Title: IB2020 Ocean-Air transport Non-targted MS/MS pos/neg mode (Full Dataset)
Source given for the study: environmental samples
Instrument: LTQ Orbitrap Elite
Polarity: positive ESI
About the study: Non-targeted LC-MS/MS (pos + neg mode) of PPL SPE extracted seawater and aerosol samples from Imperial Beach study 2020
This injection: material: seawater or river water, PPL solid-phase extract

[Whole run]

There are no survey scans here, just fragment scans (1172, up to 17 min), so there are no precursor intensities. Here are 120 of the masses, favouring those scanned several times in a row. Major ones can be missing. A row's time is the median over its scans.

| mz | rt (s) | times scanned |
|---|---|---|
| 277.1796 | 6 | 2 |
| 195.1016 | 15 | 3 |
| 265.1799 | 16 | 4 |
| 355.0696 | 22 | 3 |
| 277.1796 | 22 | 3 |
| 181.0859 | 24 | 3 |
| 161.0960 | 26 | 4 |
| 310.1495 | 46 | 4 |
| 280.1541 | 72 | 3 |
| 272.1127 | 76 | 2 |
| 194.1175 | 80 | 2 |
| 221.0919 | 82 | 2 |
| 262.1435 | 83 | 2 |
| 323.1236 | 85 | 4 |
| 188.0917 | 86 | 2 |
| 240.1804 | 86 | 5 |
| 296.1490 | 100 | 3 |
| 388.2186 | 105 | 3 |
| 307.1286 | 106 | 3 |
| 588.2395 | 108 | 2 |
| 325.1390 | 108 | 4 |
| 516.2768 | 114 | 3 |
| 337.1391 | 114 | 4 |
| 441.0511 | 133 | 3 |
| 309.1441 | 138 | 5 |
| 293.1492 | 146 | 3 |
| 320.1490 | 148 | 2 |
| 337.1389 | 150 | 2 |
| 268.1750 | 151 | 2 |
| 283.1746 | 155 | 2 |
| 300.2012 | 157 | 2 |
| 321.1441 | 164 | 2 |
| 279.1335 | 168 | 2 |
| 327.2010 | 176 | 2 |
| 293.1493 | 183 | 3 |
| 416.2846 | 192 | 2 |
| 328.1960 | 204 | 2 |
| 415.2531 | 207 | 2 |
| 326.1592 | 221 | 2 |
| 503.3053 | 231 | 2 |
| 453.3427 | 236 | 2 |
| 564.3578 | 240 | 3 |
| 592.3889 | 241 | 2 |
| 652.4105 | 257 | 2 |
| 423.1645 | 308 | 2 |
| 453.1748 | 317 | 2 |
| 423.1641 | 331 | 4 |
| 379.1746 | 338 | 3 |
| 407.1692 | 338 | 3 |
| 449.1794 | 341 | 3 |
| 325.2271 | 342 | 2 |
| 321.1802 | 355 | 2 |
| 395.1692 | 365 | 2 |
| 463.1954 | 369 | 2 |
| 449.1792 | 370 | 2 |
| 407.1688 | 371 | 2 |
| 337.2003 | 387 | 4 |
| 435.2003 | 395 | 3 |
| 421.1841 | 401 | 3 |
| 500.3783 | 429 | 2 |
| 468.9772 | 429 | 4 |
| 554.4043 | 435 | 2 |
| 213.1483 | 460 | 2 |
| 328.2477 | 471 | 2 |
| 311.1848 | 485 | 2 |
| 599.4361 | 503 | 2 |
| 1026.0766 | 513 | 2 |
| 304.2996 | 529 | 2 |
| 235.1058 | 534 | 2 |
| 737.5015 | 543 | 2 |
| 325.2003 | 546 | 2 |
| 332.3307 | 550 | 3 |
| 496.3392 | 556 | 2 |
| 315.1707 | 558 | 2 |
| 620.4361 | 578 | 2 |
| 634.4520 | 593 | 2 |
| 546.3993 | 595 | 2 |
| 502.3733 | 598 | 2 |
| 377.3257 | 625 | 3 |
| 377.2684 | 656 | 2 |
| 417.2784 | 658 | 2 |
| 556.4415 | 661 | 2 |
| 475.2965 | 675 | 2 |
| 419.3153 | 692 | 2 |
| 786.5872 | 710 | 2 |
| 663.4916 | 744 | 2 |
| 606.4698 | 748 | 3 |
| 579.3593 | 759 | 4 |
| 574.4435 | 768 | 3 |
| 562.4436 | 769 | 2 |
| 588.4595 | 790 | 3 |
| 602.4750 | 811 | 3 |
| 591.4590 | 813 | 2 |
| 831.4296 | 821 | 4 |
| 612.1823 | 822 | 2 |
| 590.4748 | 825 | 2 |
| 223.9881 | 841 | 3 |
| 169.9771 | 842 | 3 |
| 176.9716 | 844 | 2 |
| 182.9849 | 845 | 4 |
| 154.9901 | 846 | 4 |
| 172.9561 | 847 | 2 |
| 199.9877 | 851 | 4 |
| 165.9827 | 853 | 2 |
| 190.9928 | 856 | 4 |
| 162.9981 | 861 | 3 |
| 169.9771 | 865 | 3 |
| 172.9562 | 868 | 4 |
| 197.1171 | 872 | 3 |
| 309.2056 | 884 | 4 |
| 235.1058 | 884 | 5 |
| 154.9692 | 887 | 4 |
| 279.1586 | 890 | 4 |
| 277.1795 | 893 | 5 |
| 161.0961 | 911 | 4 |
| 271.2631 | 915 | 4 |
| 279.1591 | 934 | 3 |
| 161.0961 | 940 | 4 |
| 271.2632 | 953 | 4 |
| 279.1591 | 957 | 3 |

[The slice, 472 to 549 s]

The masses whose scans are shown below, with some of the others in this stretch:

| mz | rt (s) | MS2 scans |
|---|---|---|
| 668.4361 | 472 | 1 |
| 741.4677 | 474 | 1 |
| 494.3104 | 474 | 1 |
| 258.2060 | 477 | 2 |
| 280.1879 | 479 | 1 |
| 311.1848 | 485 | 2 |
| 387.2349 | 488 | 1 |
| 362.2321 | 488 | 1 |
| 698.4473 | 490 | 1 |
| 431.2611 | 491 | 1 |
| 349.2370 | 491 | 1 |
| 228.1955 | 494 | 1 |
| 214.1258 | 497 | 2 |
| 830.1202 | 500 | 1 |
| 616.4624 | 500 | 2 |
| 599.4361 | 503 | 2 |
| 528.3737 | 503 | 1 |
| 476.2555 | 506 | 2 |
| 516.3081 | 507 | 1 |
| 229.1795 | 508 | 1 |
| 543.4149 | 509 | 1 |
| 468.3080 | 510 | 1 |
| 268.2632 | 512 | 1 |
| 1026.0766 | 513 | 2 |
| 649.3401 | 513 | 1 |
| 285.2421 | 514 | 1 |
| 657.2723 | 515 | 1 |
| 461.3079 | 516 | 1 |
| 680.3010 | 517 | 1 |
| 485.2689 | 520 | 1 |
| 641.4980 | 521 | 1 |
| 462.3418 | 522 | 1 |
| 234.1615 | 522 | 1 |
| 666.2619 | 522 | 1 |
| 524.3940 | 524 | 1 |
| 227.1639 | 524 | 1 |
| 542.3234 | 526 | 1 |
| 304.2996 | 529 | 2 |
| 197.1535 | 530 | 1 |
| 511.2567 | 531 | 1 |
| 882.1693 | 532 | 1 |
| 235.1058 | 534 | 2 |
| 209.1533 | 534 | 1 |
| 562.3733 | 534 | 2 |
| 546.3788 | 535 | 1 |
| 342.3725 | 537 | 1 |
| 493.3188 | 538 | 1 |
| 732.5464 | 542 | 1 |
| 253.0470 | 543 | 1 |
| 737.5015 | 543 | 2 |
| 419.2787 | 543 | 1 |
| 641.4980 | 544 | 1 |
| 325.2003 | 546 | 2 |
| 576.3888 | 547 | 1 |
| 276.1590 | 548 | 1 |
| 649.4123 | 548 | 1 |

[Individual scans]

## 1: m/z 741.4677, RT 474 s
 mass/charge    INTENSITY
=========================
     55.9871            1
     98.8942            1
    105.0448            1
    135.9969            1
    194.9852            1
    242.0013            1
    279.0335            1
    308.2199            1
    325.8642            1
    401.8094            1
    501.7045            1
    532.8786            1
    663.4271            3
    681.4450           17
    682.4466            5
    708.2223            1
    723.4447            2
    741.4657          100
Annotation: Losses from the precursor: C2H4O2 to 681.4450. Ion formula probably C45H66NaO7+. This scan alone may not settle the call.

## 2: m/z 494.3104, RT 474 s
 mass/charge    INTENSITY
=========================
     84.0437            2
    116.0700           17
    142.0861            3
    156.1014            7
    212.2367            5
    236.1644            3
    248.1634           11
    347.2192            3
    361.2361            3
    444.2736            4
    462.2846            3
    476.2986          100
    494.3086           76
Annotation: Losses from the precursor: H2O to 476.2986. Ion C27H44NO7+, likely [M+H]+ of C27H43NO7; structure open.

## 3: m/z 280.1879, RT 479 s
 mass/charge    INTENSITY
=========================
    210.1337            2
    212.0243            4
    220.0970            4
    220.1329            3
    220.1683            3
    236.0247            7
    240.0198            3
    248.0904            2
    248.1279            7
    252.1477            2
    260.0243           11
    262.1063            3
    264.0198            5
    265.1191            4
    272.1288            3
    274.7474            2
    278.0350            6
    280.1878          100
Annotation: Composition C14H27NNaO3+; not identified further. Another ion of the same compound would help confirm this.

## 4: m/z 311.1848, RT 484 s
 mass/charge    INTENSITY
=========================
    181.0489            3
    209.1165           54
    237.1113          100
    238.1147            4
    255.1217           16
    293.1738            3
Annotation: Losses from the precursor: C4H8 to 255.1217. Peaks explained: 255.1217 C13H19O5+, 237.1113 C13H17O4+, 209.1165 C12H17O3+. Ion C17H27O5+, likely [M+H]+ of C17H26O5; structure open.

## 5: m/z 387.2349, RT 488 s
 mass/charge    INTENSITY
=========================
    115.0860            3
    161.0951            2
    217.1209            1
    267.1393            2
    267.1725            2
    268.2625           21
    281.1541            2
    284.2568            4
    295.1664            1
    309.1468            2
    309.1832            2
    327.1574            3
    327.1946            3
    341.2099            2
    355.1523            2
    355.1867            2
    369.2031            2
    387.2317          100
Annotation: Ion formula probably C18H36NaO7+. Another ion of the same compound would help confirm this.

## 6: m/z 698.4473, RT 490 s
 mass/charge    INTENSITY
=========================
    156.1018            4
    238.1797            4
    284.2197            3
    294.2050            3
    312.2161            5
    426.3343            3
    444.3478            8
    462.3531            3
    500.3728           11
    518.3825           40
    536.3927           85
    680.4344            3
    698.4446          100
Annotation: Losses from the precursor: C6H10O5 to 536.3927, C6H12O6 to 518.3825. No confident formula. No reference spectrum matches.

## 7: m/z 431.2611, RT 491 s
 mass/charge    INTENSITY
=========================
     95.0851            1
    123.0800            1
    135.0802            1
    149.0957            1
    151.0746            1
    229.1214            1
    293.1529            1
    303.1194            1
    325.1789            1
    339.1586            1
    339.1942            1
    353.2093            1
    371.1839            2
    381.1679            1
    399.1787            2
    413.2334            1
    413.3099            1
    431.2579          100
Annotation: Ion formula probably C20H40NaO8+. Another ion of the same compound would help confirm this.

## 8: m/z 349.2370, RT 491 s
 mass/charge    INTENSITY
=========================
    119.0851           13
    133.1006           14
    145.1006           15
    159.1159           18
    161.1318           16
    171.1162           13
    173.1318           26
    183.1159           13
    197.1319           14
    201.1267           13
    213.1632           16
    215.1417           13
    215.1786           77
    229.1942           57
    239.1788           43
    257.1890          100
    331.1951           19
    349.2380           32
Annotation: Ion C21H33O4+, likely [M+H]+ of C21H32O4; structure open.

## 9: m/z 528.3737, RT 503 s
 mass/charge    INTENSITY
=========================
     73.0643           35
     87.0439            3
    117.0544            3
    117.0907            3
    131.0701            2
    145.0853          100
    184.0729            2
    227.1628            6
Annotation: Fragments: 227.1628 C13H23O3+, 145.0853 C7H13O3+, 73.0643 C4H9O+. Ion C25H54NO10+, likely [M+NH4]+ of C25H50O10; structure open.

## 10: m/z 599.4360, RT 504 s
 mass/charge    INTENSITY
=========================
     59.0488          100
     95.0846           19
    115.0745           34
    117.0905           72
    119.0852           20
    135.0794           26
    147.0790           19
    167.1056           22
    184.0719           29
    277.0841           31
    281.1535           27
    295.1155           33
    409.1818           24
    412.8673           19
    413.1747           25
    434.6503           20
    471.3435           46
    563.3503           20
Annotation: Fragment formulas: 135.0794 C9H11O+, 117.0905 C6H13O2+, 115.0745 C6H11O2+, 59.0488 C3H7O+. [M+H]+ of C30H62O11; probably PPG (10), CC(O)COC(C)COC(C)COC(C)COC(C)COC(C)COC(C)COC(C)COC(C)COC(C)CO or a near isomer. Likely class: Organooxygen compounds.
Candidates for C30H62O11 [M+H]+, with the chance of each: PPG (10), CC(O)COC(C)COC(C)COC(C)COC(C)COC(C)COC(C)COC(C)COC(C)COC(C)CO 0.43 | CC(O)COC(C)COC(C)COC(C)COC(C)COCC(C)OCC(C)OCC(C)OCC(C)OCC(C)O 0.13 | other 0.44

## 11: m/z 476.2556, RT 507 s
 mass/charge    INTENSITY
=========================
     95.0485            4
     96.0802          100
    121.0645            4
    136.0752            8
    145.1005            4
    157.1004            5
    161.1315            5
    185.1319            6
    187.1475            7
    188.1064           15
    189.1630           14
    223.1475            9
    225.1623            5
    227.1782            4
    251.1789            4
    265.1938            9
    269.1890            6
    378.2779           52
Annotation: Losses from the precursor: H3PO4 to 378.2779. By mass alone: 161.1315 C12H17+, 136.0752 C8H10NO+, 96.0802 C6H10N+. Tentative formulas, best first: C26H39NO5P+ 0.23. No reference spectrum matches.

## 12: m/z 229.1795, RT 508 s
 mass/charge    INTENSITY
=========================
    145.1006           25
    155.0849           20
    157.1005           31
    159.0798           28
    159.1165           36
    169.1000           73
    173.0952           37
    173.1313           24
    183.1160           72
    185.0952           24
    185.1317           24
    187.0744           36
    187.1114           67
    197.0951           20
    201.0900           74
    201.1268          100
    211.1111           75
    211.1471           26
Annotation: Composition C13H25O3+; not identified further. This scan alone may not settle the call.

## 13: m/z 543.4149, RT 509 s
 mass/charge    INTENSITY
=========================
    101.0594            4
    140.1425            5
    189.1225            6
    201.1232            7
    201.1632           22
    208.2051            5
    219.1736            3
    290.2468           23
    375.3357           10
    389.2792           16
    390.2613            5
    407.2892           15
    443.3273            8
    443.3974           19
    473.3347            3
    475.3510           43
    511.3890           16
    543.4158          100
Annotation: Losses from the precursor: C5H8 to 475.3510. Ion C33H55N2O4+, likely [M+H]+ of C33H54N2O4; structure open.

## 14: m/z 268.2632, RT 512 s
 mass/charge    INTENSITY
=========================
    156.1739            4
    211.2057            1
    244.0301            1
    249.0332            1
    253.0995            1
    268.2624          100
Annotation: Composition C17H34NO+; not identified further.
Candidates for C17H33NO [M+H]+, with the chance of each: CCCCCCCCCCCCCC(=O)NC1CC1 (in silico) 0.10 | other 0.90

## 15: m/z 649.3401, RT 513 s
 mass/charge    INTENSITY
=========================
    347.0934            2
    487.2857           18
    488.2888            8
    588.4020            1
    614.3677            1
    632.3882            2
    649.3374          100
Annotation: Losses from the precursor: C6H10O5 to 487.2857. Ion formula probably C29H54NaO14+.

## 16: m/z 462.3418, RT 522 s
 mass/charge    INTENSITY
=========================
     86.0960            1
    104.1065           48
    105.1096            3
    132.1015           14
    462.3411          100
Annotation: Tentatively LDGCC 14:0, CCCCCCCCCCCCCC(=O)OCC(O)COC(OCC[N+](C)(C)C)C(=O)[O-] or a related isomer (C24H47NO7, [M+H]+).

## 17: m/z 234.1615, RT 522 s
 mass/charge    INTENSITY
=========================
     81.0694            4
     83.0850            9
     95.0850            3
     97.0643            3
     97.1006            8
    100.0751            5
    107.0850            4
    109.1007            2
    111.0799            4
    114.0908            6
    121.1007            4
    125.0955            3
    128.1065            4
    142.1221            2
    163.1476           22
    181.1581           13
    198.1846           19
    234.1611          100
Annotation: Losses from the precursor: HCl to 198.1846. Ion formula probably C12H25ClNO+.

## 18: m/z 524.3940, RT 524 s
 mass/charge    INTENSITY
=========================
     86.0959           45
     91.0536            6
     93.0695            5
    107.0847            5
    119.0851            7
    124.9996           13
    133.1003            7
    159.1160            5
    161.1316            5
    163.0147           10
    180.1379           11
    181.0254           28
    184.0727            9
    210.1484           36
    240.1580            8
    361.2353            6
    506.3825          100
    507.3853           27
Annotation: Losses from the precursor: H2O to 506.3825. Ion formula probably C30H54NO6+. This scan alone may not settle the call.

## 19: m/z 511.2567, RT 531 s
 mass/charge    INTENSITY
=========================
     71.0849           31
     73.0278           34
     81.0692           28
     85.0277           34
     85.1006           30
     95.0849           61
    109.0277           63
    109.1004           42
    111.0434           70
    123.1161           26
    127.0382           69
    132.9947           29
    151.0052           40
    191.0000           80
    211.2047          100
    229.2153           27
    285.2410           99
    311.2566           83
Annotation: Assigned product ions: 311.2566 C19H35O3+, 285.2410 C17H33O3+, 211.2047 C14H27O+. A weak lead: SQMG 14:0, C23H44O11S, [M+H-H2O]+.

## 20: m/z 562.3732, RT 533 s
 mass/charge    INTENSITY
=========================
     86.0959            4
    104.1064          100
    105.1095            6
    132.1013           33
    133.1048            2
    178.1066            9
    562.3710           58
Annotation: Assigned ions: 178.1066 C7H16NO4+, 132.1013 C6H14NO2+, 104.1064 C5H14NO+. Tentatively LDGCC 22:6, CCC=CCC=CCC=CCC=CCC=CCC=CCCC(=O)OCC(O)COC(OCC[N+](C)(C)C)C(=O)[O-] or a related isomer (C32H51NO7, [M+H]+).

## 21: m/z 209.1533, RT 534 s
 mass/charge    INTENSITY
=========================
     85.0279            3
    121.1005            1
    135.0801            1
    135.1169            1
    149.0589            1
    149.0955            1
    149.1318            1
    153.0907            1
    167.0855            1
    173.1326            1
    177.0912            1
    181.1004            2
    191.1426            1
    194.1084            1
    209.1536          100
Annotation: Losses from the precursor: H2O to 191.1426, 2 H2O to 173.1326, C4H8 to 153.0907, C2H4O2 to 149.1318. Peaks explained: 191.1426 C13H19O+, 153.0907 C9H13O2+, 149.0955 C10H13O+, 85.0279 C4H5O2+. Ion C13H21O2+, likely [M+H]+ of C13H20O2; structure open.

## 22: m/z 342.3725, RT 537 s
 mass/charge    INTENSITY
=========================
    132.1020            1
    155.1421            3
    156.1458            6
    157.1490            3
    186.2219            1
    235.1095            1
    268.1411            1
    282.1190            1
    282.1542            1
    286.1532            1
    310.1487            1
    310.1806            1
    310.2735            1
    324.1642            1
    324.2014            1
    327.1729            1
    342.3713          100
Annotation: Ion formula probably C22H48NO+. This spectrum alone may not be enough to confirm it.

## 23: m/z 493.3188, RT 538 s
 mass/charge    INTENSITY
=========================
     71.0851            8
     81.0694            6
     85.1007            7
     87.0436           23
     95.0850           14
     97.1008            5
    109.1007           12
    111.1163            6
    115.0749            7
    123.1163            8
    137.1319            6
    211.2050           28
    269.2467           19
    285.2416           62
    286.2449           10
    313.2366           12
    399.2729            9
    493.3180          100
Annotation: By mass alone: 123.1163 C9H15+, 109.1007 C8H13+, 95.0850 C7H11+, 87.0436 C4H7O2+, 71.0851 C5H11+. Tentative formulas, best first: C25H49O7S+ 0.82. If right, neutral C25H48O7S, [M+H]+. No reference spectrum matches.

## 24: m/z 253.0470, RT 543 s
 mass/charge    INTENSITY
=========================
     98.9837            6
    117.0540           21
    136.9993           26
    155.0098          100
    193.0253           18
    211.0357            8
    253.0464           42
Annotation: Losses from the precursor: C2H4O2 to 193.0253. By mass alone: 117.0540 C5H9O3+. Tentative formulas, best first: C8H14O7P+ 0.50; C13H10NaO4+ 0.17; C10H14KO5+ 0.10. If right, neutral C8H13O7P, [M+H]+. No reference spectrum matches.

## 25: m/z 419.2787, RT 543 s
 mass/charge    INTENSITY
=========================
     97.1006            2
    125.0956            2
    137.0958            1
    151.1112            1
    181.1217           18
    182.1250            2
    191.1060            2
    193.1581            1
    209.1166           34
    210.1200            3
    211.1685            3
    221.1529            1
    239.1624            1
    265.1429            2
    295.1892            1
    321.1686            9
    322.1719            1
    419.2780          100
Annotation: Composition C25H39O5+; not identified further. Likely class: Prenol lipids.

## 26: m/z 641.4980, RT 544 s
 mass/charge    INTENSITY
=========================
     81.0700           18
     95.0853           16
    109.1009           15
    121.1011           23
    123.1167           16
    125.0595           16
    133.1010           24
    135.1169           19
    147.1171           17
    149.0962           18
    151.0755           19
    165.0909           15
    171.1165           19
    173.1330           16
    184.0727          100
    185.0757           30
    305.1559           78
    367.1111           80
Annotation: By mass alone: 171.1165 C13H15+, 133.1010 C10H13+, 123.1167 C9H15+, 121.1011 C9H13+, 81.0700 C6H9+. No confident formula. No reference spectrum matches.

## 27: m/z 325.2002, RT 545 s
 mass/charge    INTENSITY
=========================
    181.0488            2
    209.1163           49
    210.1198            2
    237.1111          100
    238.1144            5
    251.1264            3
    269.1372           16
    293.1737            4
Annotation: Losses from the precursor: C4H8 to 269.1372. Ion C18H29O5+, likely [M+H]+ of C18H28O5; structure open.

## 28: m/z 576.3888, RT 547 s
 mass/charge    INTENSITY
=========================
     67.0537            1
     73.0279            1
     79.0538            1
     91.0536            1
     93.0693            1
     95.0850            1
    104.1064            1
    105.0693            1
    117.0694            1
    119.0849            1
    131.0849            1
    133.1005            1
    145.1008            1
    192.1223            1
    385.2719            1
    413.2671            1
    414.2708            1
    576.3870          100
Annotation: Ion formula probably C33H54NO7+.

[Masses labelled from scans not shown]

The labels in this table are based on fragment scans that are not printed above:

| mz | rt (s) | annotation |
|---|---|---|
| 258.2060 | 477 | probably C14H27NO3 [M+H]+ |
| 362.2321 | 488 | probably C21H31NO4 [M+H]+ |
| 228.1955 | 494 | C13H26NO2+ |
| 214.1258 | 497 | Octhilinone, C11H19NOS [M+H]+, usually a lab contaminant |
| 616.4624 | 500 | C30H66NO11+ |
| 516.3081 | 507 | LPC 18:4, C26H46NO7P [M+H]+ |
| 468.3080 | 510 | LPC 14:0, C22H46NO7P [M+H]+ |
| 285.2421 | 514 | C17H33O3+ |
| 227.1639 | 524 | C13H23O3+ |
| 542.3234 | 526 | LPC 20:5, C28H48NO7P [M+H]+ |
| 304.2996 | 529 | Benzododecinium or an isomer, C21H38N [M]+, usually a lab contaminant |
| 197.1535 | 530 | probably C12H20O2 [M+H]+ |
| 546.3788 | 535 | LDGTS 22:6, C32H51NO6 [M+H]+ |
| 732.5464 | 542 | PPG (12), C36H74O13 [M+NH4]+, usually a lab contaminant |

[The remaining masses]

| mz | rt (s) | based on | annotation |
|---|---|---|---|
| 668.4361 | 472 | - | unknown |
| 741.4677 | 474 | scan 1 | tentatively C45H66NaO7+ |
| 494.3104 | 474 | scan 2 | probably C27H43NO7 [M+H]+ |
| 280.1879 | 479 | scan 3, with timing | probably [M+Na]+ of the molecule that gives 258.2060 (C14H27NO3) |
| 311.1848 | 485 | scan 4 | probably C17H26O5 [M+H]+ |
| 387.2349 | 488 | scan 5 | tentatively C18H36NaO7+ |
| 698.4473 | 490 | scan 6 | unknown |
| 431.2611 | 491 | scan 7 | tentatively C20H40NaO8+ |
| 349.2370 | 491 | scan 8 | probably C21H32O4 [M+H]+ |
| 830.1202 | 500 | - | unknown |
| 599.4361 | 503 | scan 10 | likely PPG (10) or an isomer, C30H62O11 [M+H]+, usually a lab contaminant |
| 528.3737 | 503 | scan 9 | probably C25H50O10 [M+NH4]+ |
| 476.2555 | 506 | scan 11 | unknown |
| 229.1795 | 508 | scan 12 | probably C13H25O3+ |
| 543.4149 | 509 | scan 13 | probably C33H54N2O4 [M+H]+ |
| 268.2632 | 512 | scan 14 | C17H34NO+ |
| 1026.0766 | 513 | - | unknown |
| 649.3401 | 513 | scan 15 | tentatively C29H54NaO14+ |
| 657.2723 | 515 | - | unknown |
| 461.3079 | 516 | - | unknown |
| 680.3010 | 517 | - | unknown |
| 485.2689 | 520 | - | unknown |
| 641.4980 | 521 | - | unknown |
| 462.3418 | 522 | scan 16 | tentatively LDGCC 14:0 or an isomer, C24H47NO7 [M+H]+ |
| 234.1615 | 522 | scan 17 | tentatively C12H25ClNO+ |
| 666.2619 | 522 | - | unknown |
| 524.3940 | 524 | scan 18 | tentatively C30H54NO6+ |
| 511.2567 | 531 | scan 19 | tentatively SQMG 14:0, C23H44O11S [M+H-H2O]+ |
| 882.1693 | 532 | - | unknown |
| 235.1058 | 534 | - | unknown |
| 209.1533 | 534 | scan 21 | probably C13H20O2 [M+H]+ |
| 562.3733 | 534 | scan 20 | tentatively LDGCC 22:6 or an isomer, C32H51NO7 [M+H]+ |
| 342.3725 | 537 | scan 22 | tentatively C22H48NO+ |
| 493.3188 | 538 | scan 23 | unknown |
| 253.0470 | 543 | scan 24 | unknown |
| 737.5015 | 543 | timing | probably [M+Na]+ of the molecule that gives 732.5464 (PPG (12)), usually a lab contaminant |
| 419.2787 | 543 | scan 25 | C25H39O5+ |
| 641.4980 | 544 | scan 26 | unknown |
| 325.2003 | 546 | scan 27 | probably C18H28O5 [M+H]+ |
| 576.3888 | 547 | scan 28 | tentatively C33H54NO7+ |
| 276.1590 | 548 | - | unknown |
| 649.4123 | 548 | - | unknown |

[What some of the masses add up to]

- At 477 s, 2 masses probably come from one molecule, C14H27NO3: 258.2060 [M+H]+ and 280.1879 [M+Na]+.
- At 542 s, 2 masses probably come from one molecule, PPG (12) (C36H74O13), usually a lab contaminant: 732.5464 [M+NH4]+ and 737.5015 [M+Na]+.